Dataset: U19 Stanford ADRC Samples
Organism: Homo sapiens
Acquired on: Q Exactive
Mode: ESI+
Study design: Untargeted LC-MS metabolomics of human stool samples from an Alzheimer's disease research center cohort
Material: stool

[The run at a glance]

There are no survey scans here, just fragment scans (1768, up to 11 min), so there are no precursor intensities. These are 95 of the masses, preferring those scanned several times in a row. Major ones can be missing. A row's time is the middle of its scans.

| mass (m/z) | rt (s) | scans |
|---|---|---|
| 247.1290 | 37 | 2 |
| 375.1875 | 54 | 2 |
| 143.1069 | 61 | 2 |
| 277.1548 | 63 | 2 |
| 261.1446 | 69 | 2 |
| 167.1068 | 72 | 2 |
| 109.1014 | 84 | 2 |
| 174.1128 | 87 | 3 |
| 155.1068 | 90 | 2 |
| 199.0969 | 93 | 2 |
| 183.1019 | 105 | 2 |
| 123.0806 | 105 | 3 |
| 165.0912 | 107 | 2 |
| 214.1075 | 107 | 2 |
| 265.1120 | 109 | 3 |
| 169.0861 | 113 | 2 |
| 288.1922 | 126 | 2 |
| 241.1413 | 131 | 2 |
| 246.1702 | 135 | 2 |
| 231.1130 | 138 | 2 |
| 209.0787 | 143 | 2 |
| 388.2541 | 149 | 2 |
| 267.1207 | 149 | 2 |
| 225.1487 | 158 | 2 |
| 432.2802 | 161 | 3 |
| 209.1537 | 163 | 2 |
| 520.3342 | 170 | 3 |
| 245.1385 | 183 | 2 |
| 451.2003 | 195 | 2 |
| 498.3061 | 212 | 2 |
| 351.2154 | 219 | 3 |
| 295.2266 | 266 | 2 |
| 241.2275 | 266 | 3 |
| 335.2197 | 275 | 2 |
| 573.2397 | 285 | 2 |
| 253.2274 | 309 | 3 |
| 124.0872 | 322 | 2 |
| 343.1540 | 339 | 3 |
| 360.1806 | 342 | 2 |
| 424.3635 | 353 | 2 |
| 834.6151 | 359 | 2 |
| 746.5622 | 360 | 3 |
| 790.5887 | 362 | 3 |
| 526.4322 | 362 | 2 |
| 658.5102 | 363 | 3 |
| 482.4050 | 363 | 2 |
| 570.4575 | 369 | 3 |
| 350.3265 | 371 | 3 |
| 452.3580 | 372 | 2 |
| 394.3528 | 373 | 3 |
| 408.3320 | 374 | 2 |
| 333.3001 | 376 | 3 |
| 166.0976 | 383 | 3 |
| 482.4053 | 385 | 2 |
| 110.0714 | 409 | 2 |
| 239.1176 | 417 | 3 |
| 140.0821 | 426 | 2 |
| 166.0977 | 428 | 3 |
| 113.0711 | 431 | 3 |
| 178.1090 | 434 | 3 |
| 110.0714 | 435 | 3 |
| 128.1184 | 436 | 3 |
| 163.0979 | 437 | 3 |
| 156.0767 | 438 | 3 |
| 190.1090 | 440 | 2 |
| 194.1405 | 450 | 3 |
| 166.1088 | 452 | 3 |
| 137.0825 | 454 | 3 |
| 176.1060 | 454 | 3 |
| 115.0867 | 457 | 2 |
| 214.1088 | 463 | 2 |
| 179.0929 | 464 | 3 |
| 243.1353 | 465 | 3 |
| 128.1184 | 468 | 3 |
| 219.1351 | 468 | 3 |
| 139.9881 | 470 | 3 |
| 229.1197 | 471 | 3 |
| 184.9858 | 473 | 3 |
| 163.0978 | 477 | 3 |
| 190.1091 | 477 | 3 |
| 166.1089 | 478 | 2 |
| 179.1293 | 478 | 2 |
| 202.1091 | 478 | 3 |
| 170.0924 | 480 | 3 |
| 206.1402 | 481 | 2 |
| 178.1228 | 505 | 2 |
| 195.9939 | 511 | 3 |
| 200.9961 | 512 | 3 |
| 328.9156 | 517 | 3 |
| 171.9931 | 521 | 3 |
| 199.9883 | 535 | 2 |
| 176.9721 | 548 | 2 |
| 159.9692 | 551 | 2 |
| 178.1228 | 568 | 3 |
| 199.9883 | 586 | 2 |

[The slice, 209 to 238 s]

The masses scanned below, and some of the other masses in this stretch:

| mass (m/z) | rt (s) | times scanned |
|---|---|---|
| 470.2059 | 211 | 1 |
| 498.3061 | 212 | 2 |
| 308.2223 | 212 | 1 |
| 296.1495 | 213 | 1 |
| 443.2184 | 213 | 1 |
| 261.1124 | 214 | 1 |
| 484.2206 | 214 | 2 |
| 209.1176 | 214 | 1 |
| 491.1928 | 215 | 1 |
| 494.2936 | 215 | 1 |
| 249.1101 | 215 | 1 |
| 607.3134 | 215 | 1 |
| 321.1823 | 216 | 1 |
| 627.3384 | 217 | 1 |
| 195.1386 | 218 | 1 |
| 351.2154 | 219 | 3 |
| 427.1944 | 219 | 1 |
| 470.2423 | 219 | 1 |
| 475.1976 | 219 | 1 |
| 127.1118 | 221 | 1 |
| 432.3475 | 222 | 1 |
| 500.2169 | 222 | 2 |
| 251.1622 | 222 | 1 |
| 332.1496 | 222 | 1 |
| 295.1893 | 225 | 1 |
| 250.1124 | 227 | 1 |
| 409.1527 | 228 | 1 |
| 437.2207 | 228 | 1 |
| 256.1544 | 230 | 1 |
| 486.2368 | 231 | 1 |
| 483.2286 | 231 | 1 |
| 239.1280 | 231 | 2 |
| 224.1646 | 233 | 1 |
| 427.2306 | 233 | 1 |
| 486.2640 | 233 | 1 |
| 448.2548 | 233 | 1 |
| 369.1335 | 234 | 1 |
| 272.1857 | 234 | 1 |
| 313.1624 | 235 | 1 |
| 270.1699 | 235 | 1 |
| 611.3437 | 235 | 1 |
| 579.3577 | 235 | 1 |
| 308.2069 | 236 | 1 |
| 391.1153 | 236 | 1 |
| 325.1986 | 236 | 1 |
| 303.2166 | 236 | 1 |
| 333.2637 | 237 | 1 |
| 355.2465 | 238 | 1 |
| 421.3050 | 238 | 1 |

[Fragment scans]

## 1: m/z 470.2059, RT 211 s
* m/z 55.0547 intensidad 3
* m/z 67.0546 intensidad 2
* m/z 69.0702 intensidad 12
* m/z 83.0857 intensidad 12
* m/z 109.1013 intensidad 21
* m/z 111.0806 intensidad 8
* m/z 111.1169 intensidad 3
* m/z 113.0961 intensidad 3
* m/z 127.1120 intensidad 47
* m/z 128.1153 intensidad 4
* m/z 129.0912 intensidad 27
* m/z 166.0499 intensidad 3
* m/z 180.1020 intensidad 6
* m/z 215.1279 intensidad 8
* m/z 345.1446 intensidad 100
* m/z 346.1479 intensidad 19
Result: Low-mass fragments fit 129.0912 C7H13O2+, 127.1120 C8H15O+, 111.0806 C7H11O+, 109.1013 C8H13+, 83.0857 C6H11+, 69.0702 C5H9+. Candidate ion formulas, none certain: C19H36NO10S+ 0.28. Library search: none.

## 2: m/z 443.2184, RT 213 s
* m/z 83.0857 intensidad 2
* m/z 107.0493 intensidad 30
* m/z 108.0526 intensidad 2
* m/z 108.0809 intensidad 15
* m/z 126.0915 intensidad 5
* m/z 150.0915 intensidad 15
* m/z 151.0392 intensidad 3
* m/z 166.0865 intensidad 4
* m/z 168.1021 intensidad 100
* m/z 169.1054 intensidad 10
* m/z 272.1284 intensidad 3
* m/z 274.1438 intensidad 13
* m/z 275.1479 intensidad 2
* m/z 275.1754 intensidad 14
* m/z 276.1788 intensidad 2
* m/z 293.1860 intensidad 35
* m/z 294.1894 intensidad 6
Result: Best ion formula, uncertain: C24H31N2O6+.
Peaks:
293.1860: C16H25N2O3+
275.1754: C16H23N2O2+
274.1438: C16H20NO3+
168.1021: C9H14NO2+
166.0865: C9H12NO2+
150.0915: C9H12NO+
126.0915: C7H12NO+
108.0809: C7H10N+
107.0493: C7H7O+

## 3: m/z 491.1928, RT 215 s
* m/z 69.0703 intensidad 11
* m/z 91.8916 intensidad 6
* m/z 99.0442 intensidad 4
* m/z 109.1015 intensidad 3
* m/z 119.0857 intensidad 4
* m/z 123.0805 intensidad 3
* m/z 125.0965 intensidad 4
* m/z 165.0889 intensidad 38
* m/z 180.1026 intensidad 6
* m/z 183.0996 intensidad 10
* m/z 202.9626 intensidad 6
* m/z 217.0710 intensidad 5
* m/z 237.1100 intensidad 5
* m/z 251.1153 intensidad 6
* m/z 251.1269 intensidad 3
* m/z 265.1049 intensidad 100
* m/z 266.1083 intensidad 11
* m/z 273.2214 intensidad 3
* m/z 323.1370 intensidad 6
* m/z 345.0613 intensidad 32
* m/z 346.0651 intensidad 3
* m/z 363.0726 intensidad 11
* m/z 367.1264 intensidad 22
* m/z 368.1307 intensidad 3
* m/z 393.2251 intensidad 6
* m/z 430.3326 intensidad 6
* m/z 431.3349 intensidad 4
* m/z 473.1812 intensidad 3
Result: Best ion formula, uncertain: C20H36NaO10S+.
Peaks:
393.2251: C20H34NaO6+ (loss of H2O4S)
363.0726: C12H20NaO9S+
345.0613: C12H18NaO8S+
237.1100: C11H18NaO4+
217.0710: C9H13O6+
202.9626: C4H4NaO6S+
183.0996: C8H16NaO3+
165.0889: C8H14NaO2+
119.0857: C9H11+
69.0703: C5H9+

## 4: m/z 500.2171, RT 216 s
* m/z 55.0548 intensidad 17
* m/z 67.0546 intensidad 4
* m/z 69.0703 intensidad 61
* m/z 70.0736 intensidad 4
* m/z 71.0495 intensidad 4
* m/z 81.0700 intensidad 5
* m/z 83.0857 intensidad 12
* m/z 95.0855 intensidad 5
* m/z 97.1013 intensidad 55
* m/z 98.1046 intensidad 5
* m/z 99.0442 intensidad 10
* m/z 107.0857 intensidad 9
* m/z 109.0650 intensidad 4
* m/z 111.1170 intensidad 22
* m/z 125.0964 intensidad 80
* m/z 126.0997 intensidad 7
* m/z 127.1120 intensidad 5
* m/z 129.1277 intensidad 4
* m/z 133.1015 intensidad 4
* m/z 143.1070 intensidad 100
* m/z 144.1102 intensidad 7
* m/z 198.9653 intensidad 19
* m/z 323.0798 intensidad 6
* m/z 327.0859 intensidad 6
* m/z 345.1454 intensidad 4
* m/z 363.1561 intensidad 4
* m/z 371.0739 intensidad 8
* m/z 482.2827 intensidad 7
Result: Low-mass fragments fit 143.1070 C8H15O2+, 125.0964 C8H13O+, 111.1170 C8H15+, 107.0857 C8H11+, 99.0442 C5H7O2+, 97.1013 C7H13+, 95.0855 C7H11+, 83.0857 C6H11+, 69.0703 C5H9+, 55.0548 C4H7+. No formula scored well. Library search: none.

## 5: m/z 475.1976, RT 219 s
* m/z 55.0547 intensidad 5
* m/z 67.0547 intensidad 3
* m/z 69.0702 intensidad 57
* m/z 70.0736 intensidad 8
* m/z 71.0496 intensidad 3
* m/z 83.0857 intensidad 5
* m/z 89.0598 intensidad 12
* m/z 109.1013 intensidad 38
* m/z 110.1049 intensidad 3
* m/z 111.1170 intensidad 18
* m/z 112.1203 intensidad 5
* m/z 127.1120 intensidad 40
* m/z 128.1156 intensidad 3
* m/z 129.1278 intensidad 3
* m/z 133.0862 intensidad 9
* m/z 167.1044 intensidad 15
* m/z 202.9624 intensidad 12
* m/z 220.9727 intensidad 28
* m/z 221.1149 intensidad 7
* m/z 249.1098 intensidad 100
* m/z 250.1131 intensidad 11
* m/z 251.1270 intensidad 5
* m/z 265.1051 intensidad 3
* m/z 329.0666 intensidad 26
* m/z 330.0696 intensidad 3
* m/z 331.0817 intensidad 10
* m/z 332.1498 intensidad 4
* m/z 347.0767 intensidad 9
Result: Best ion formula, uncertain: C20H36NaO9S+.
Peaks:
347.0767: C12H20NaO8S+
331.0817: C12H20NaO7S+
329.0666: C12H18NaO7S+
249.1098: C12H18NaO4+
221.1149: C11H18NaO3+
220.9727: C4H6NaO7S+
202.9624: C4H4NaO6S+
167.1044: C8H16NaO2+
133.0862: C6H13O3+
127.1120: C8H15O+
111.1170: C8H15+
109.1013: C8H13+
89.0598: C4H9O2+
83.0857: C6H11+
69.0702: C5H9+
55.0547: C4H7+

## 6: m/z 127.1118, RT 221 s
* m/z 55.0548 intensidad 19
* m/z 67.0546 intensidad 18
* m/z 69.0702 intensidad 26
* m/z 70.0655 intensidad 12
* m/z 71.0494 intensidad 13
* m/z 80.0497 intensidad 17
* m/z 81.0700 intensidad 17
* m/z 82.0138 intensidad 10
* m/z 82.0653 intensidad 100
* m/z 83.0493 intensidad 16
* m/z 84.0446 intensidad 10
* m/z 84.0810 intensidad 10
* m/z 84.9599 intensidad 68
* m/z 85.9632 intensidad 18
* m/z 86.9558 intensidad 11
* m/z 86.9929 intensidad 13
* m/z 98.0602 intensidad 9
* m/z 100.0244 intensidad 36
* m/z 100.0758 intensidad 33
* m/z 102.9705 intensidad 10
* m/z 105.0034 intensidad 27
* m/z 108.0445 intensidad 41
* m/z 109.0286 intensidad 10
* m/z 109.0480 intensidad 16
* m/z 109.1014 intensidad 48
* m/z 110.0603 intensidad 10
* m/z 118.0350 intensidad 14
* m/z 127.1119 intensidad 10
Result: Losses from the precursor: H2O to 109.1014, C2H6O to 81.0700, C4H8 to 71.0494. Low-mass fragments fit 109.1014 C8H13+, 84.0810 C5H10N+, 83.0493 C5H7O+, 82.0653 C5H8N+, 81.0700 C6H9+, 71.0494 C4H7O+, 70.0655 C4H8N+, 69.0702 C5H9+, 67.0546 C5H7+, 55.0548 C4H7+. No formula scored well. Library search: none.

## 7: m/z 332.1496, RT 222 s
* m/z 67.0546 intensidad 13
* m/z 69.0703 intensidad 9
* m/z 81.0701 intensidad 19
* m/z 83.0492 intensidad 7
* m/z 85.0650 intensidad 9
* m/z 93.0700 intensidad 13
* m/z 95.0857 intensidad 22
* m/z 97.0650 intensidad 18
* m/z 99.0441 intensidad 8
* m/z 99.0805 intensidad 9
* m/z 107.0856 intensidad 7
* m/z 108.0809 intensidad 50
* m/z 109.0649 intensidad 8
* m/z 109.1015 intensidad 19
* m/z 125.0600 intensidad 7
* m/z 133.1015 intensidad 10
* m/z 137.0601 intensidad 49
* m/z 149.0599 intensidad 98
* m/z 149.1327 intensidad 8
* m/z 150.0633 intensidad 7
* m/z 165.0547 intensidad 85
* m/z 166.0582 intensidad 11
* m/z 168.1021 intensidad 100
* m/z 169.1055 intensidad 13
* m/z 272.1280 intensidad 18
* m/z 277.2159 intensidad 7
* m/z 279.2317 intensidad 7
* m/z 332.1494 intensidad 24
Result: C18H22NO5+; most likely C18H21NO5 as [M+H]+. No structure assigned.
Peaks:
332.1494: C18H22NO5+ (precursor)
272.1280: C16H18NO3+ (loss of C2H4O2)
168.1021: C9H14NO2+
165.0547: C9H9O3+
149.1327: C11H17+
149.0599: C9H9O2+
137.0601: C8H9O2+
133.1015: C10H13+
125.0600: C7H9O2+
109.1015: C8H13+
109.0649: C7H9O+
108.0809: C7H10N+
107.0856: C8H11+
99.0805: C6H11O+
99.0441: C5H7O2+
97.0650: C6H9O+
95.0857: C7H11+
93.0700: C7H9+
85.0650: C5H9O+
83.0492: C5H7O+
81.0701: C6H9+
69.0703: C5H9+
67.0546: C5H7+

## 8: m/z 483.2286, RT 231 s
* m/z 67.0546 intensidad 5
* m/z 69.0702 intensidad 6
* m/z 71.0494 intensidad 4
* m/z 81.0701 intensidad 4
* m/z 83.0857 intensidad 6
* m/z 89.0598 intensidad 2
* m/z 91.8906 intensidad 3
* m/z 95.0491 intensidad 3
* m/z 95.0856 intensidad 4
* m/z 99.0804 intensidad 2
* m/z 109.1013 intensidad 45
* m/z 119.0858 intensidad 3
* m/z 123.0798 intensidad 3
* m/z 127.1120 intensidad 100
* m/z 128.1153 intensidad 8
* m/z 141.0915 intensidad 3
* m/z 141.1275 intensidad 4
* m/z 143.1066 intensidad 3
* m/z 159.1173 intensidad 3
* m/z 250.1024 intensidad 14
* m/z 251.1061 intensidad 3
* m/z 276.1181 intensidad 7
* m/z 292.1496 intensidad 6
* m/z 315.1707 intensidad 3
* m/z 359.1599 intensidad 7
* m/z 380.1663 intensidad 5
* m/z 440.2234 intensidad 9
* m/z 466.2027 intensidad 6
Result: [M+H]+ of C27H31FN2O5; best candidate, uncertain: CC(C)c1c(C(N)=O)c(-c2ccccc2)c(-c2ccc(F)cc2)n1CCC(O)CC(O)CC(=O)O. Class: Pyrroles. This scan alone may not settle the call.
Ranked candidates:
CC(C)c1c(C(N)=O)c(-c2ccccc2)c(-c2ccc(F)cc2)n1CCC(O)CC(O)CC(=O)O as [M+H]+ (0.56)
CC(C)n1c(CCC(O)CC(O)CC(=O)O)c(-c2ccc(F)cc2)c(-c2ccccc2)c1C(N)=O as [M+H]+ (0.03)
CC(C)c1c(C(=O)O)c(-c2ccccc2)c(-c2ccc(F)cc2)n1CCC1CC(O)CC(=O)O1 as [M+NH4]+ (0.03)
none of these (0.38)
Peaks:
466.2027: C27H29FNO5+ (loss of NH3)
440.2234: C26H31FNO4+ (loss of HNCO)
380.1663: C23H23FNO3+
359.1599: C19H23N2O5+
292.1496: C20H19FN+
276.1181: C19H15FN+
250.1024: C17H13FN+
141.1275: C9H17O+
127.1120: C8H15O+
109.1013: C8H13+
95.0856: C7H11+
83.0857: C6H11+
71.0494: C4H7O+
69.0702: C5H9+
67.0546: C5H7+

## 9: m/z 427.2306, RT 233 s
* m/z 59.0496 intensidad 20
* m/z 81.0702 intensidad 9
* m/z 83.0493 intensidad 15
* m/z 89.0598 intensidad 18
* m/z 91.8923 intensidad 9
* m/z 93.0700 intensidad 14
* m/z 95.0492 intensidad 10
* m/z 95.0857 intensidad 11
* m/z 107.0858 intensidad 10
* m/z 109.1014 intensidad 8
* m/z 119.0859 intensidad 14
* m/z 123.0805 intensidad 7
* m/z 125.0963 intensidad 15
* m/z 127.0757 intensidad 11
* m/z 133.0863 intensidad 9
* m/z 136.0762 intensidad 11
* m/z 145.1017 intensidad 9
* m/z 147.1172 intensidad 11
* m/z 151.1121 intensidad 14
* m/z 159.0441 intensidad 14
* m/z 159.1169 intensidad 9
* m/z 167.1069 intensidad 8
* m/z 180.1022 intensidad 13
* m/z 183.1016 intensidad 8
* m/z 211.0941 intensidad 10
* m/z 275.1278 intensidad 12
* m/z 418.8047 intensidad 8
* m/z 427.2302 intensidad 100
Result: Best ion formula, uncertain: C20H36NaO8+. This scan alone may not settle the call.
Peaks:
427.2302: C20H36NaO8+ (precursor)
211.0941: C9H16NaO4+
183.1016: C10H15O3+
167.1069: C10H15O2+
159.1169: C12H15+
159.0441: C10H7O2+
151.1121: C10H15O+
147.1172: C11H15+
145.1017: C11H13+
133.0863: C6H13O3+
127.0757: C7H11O2+
125.0963: C8H13O+
123.0805: C8H11O+
119.0859: C9H11+
109.1014: C8H13+
107.0858: C8H11+
95.0857: C7H11+
95.0492: C6H7O+
93.0700: C7H9+
89.0598: C4H9O2+
83.0493: C5H7O+
81.0702: C6H9+
59.0496: C3H7O+

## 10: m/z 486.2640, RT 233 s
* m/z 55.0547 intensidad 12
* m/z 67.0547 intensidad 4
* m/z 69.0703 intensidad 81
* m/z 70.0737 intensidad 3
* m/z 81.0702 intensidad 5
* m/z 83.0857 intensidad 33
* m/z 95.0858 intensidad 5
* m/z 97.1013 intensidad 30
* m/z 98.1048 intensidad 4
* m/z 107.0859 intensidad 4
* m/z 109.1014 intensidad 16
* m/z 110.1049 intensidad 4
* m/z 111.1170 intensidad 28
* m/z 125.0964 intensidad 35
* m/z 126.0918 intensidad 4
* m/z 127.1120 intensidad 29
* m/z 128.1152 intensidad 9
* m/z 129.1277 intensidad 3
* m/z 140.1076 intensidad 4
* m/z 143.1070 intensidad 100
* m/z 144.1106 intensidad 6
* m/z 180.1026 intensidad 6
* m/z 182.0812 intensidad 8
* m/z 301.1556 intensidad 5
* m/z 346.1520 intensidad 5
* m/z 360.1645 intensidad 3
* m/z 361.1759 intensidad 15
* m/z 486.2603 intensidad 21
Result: Candidate ion formulas, none certain: C31H36NO4+ 0.71. The first would be C31H35NO4 as [M+H]+. If C31H36NO4+: assigned ions: 182.0812 C9H12NO3+, 180.1026 C10H14NO2+, 143.1070 C8H15O2+, 140.1076 C8H14NO+, 127.1120 C8H15O+, 125.0964 C8H13O+, 111.1170 C8H15+, 109.1014 C8H13+, 107.0859 C8H11+, 97.1013 C7H13+, 95.0858 C7H11+, 83.0857 C6H11+, 81.0702 C6H9+, 69.0703 C5H9+, 55.0547 C4H7+. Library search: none.

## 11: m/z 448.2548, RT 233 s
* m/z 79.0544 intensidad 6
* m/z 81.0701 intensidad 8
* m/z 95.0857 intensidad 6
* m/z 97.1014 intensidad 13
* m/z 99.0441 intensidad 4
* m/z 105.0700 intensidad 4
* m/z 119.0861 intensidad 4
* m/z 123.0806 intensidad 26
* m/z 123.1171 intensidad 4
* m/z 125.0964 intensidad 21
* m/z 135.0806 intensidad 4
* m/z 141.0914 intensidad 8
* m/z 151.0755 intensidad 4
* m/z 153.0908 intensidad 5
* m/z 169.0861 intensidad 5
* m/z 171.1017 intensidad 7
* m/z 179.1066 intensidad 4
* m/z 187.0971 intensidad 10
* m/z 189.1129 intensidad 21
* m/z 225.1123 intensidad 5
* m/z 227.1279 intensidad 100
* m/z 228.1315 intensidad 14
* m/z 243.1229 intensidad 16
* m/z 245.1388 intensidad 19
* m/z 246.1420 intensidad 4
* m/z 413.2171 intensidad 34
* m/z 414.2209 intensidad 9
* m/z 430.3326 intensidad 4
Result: Best ion formula, uncertain: C21H38NO9+.
Peaks:
413.2171: C21H33O8+ (loss of H2O + NH3)
245.1388: C12H21O5+
243.1229: C12H19O5+
227.1279: C12H19O4+
225.1123: C12H17O4+
189.1129: C9H17O4+
187.0971: C9H15O4+
171.1017: C9H15O3+
169.0861: C9H13O3+
153.0908: C9H13O2+
151.0755: C9H11O2+
141.0914: C8H13O2+
135.0806: C9H11O+
125.0964: C8H13O+
123.0806: C8H11O+
119.0861: C9H11+
105.0700: C8H9+
99.0441: C5H7O2+
97.1014: C7H13+
95.0857: C7H11+
81.0701: C6H9+
79.0544: C6H7+

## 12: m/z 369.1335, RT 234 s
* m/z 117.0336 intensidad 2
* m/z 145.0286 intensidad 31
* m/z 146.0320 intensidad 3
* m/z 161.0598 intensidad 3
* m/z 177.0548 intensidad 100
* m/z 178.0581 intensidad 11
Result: [M+H]+ of C21H20O6, probably curcumin, COc1cc(C=CC(=O)CC(=O)C=Cc2ccc(O)c(OC)c2)ccc1O. Class: Diarylheptanoids.
Ranked candidates for C21H20O6 [M+H]+:
curcumin, COc1cc(C=CC(=O)CC(=O)C=Cc2ccc(O)c(OC)c2)ccc1O (0.86)
COc1ccc(C=CC(=O)CC(=O)C=Cc2cccc(O)c2OC)cc1O (0.03)
none of these (0.11)
Peaks:
177.0548: C10H9O3+ feruloyl acylium
145.0286: C9H5O2+

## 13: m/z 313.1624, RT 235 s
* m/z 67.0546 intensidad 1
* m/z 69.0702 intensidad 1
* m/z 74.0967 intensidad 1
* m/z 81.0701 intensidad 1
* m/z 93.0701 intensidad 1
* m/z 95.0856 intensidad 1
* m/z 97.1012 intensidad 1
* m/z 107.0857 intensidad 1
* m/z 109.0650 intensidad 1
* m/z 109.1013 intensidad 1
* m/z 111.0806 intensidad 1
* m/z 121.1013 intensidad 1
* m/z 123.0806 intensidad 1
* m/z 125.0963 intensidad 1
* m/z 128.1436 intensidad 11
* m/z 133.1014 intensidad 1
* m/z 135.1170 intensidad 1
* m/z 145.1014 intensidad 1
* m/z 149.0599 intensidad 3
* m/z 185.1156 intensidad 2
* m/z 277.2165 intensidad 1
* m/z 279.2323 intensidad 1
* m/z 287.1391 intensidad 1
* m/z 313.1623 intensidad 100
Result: Composition C14H26NaO6+; not identified further. This ion alone may not settle the call.

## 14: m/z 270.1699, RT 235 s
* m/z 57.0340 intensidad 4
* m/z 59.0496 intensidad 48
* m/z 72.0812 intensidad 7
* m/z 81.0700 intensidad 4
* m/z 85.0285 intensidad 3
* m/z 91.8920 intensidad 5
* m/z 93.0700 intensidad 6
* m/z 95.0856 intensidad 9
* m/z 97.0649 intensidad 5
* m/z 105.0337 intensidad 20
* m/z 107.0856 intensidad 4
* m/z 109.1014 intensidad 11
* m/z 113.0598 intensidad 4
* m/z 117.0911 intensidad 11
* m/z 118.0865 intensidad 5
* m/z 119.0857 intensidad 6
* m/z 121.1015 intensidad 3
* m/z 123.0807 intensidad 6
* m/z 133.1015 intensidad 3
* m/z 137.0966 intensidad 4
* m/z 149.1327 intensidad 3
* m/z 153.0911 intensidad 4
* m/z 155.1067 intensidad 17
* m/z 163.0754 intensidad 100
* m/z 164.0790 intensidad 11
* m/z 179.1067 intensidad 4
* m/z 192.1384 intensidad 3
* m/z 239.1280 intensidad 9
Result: Candidate ion formulas, none certain: C14H24NO4+ 0.72. If C14H24NO4+: fragment formulas: 239.1280 C13H19O4+, 155.1067 C9H15O2+, 137.0966 C9H13O+, 123.0807 C8H11O+, 119.0857 C9H11+, 117.0911 C6H13O2+, 109.1014 C8H13+, 105.0337 C7H5O+, 97.0649 C6H9O+, 95.0856 C7H11+, 93.0700 C7H9+, 59.0496 C3H7O+, 57.0340 C3H5O+. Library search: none.

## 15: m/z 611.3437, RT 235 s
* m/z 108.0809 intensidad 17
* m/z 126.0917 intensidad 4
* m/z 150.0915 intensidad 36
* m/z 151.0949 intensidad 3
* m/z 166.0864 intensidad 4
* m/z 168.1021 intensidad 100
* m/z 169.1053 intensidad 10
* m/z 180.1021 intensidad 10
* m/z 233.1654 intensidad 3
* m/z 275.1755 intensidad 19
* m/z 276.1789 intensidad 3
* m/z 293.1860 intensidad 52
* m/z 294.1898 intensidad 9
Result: Best ion formula, uncertain: C33H47N4O7+. Class: Tetrapyrroles and derivatives.
Peaks:
293.1860: C16H25N2O3+
275.1755: C16H23N2O2+
180.1021: C10H14NO2+
168.1021: C9H14NO2+
166.0864: C9H12NO2+
150.0915: C9H12NO+
108.0809: C7H10N+

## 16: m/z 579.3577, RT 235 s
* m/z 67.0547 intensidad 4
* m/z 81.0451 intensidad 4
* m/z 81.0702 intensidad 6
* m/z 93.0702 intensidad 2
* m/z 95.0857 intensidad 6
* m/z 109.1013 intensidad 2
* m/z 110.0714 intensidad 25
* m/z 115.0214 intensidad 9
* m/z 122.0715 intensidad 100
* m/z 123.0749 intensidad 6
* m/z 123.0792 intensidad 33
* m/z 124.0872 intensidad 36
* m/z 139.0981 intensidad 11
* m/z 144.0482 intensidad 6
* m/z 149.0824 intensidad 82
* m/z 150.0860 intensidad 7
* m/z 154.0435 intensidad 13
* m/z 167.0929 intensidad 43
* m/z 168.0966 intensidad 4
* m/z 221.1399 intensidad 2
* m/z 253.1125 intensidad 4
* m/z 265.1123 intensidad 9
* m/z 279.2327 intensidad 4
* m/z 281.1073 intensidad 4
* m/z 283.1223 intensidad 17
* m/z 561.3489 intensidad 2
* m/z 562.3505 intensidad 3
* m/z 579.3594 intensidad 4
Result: Candidate ion formulas, none certain: C30H51N4O5S+ 0.58. The first would be C30H50N4O5S as [M+H]+. If C30H51N4O5S+: assigned product ions: 283.1223 C12H19N4O2S+, 279.2327 C18H31O2+, 265.1123 C12H17N4OS+, 253.1125 C11H17N4OS+, 167.0929 C7H11N4O+, 154.0435 C6H8N3S+, 149.0824 C7H9N4+, 144.0482 C6H10NOS+, 139.0981 C6H11N4+, 124.0872 C6H10N3+, 122.0715 C6H8N3+, 115.0214 C5H7OS+, 110.0714 C5H8N3+, 95.0857 C7H11+, 81.0702 C6H9+, 81.0451 C4H5N2+, 67.0547 C5H7+. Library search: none.

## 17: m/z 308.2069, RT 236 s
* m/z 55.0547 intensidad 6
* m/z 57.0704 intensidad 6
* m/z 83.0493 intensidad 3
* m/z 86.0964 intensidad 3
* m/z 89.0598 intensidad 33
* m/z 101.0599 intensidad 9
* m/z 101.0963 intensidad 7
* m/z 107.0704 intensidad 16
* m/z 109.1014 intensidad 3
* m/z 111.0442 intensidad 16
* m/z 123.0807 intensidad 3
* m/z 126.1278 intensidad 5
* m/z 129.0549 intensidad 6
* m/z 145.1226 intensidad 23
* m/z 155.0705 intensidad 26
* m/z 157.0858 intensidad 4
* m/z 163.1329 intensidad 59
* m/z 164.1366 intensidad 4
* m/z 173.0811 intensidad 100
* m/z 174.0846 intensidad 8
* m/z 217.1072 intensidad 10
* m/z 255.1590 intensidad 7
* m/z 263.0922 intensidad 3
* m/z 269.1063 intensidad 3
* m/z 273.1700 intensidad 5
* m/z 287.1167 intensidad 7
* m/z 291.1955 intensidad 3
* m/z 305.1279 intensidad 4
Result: Composition C14H30NO6+; not identified further.
Peaks:
273.1700: C14H25O5+ (loss of H2O + NH3)
255.1590: C14H23O4+ (loss of 2 H2O + NH3)
163.1329: C8H19O3+
157.0858: C8H13O3+
155.0705: C8H11O3+
145.1226: C8H17O2+
129.0549: C6H9O3+
111.0442: C6H7O2+
107.0704: C4H11O3+
101.0963: C6H13O+
101.0599: C5H9O2+
89.0598: C4H9O2+
57.0704: C4H9+
55.0547: C4H7+

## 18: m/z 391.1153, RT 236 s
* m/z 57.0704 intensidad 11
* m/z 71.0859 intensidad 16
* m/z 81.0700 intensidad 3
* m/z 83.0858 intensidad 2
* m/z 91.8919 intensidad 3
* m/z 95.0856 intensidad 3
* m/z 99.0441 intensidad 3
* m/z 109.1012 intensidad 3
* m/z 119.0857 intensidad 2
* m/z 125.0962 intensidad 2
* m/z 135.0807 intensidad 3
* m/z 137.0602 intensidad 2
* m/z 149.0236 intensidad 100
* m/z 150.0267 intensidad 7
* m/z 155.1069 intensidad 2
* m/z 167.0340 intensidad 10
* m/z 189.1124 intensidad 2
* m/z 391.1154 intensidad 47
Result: Appears at about the same time as scan 12, and the two masses fit one molecule, C21H20O6, as [M+H]+ there and [M+Na]+ here. That would make the ion C21H20NaO6+.
Ranked candidates for C21H20O6 [M+Na]+:
curcumin, COc1cc(C=CC(=O)CC(=O)C=Cc2ccc(O)c(OC)c2)ccc1O (0.18)
none of these (0.82)
Peaks:
391.1154: C21H20NaO6+ (precursor)
167.0340: C8H7O4+
149.0236: C8H5O3+
71.0859: C5H11+
57.0704: C4H9+

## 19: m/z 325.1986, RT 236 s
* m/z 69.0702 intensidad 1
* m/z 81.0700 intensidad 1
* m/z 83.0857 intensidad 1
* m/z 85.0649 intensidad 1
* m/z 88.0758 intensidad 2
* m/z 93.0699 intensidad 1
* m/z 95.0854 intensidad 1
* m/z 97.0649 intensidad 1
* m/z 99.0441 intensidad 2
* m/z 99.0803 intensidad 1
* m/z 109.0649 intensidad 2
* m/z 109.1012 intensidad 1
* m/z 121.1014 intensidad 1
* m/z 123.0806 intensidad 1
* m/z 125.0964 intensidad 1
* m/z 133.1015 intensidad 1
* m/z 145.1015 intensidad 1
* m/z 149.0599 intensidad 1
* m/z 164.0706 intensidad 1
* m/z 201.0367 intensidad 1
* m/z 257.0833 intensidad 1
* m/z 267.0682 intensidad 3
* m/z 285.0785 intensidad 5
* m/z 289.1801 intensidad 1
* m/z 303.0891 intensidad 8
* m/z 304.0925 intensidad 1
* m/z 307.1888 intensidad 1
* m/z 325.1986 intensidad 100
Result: Composition C16H30NaO5+; not identified further. This ion alone may not settle the call.

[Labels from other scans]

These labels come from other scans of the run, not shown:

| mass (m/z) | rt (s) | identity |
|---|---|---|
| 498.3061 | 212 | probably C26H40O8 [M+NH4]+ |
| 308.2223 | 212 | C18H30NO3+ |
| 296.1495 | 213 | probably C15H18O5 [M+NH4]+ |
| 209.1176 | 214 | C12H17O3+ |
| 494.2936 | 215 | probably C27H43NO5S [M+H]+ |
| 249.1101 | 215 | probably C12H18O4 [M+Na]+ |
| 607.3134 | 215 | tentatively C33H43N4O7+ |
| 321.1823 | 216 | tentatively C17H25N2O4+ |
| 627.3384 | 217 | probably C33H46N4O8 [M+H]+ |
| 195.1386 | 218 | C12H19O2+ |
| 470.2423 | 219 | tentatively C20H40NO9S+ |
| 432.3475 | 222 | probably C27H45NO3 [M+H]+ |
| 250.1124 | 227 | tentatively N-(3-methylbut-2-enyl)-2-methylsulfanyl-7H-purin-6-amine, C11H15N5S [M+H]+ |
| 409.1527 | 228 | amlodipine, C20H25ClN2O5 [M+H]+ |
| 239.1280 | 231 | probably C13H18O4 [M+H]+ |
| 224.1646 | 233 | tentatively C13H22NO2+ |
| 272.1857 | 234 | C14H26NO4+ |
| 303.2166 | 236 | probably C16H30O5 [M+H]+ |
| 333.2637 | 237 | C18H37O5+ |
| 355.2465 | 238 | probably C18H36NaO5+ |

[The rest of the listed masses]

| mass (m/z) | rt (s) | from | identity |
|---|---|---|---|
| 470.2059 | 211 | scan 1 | no label |
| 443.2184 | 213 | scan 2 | tentatively C24H31N2O6+ |
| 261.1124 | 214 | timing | probably [M+H-H2O]+ of the molecule that gives 296.1495 (C15H18O5) |
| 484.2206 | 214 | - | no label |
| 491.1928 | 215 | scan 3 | tentatively C20H36NaO10S+ |
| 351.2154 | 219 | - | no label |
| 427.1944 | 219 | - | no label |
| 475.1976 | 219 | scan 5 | tentatively C20H36NaO9S+ |
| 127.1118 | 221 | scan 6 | no label |
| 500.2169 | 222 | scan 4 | no label |
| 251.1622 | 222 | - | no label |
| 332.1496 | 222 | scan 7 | probably C18H21NO5 [M+H]+ |
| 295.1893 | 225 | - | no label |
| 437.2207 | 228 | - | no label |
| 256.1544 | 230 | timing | probably [M+NH4]+ of the molecule that gives 239.1280 (C13H18O4) |
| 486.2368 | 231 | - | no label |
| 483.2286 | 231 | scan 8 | tentatively CC(C)c1c(C(N)=O)c(-c2ccccc2)c(-c2ccc(F)cc2)n1CCC(O)CC(O)CC(=O)O, C27H31FN2O5 [M+H]+ |
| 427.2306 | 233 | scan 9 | tentatively C20H36NaO8+ |
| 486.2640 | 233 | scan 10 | no label |
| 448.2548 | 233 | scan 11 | tentatively C21H38NO9+ |
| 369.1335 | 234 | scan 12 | likely curcumin, C21H20O6 [M+H]+ |
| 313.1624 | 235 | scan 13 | probably C14H26NaO6+ |
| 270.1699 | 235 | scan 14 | no label |
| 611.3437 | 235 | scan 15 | tentatively C33H47N4O7+ |
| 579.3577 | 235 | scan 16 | no label |
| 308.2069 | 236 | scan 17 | C14H30NO6+ |
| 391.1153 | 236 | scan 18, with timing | probably [M+Na]+ of the molecule that gives 369.1335 (likely curcumin) |
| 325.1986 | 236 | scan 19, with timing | probably [M+Na]+ of the molecule that gives 303.2166 (C16H30O5) |
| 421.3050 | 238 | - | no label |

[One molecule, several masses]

- At 213 s, 2 masses probably come from one molecule, C15H18O5: 296.1495 [M+NH4]+ and 261.1124 [M+H-H2O]+.
- At 231 s, 2 masses probably come from one molecule, C13H18O4: 239.1280 [M+H]+ and 256.1544 [M+NH4]+.
- At 234 s, 2 masses probably come from one molecule, likely curcumin (C21H20O6): 369.1335 [M+H]+ and 391.1153 [M+Na]+.
- At 236 s, 2 masses probably come from one molecule, C16H30O5: 303.2166 [M+H]+ and 325.1986 [M+Na]+.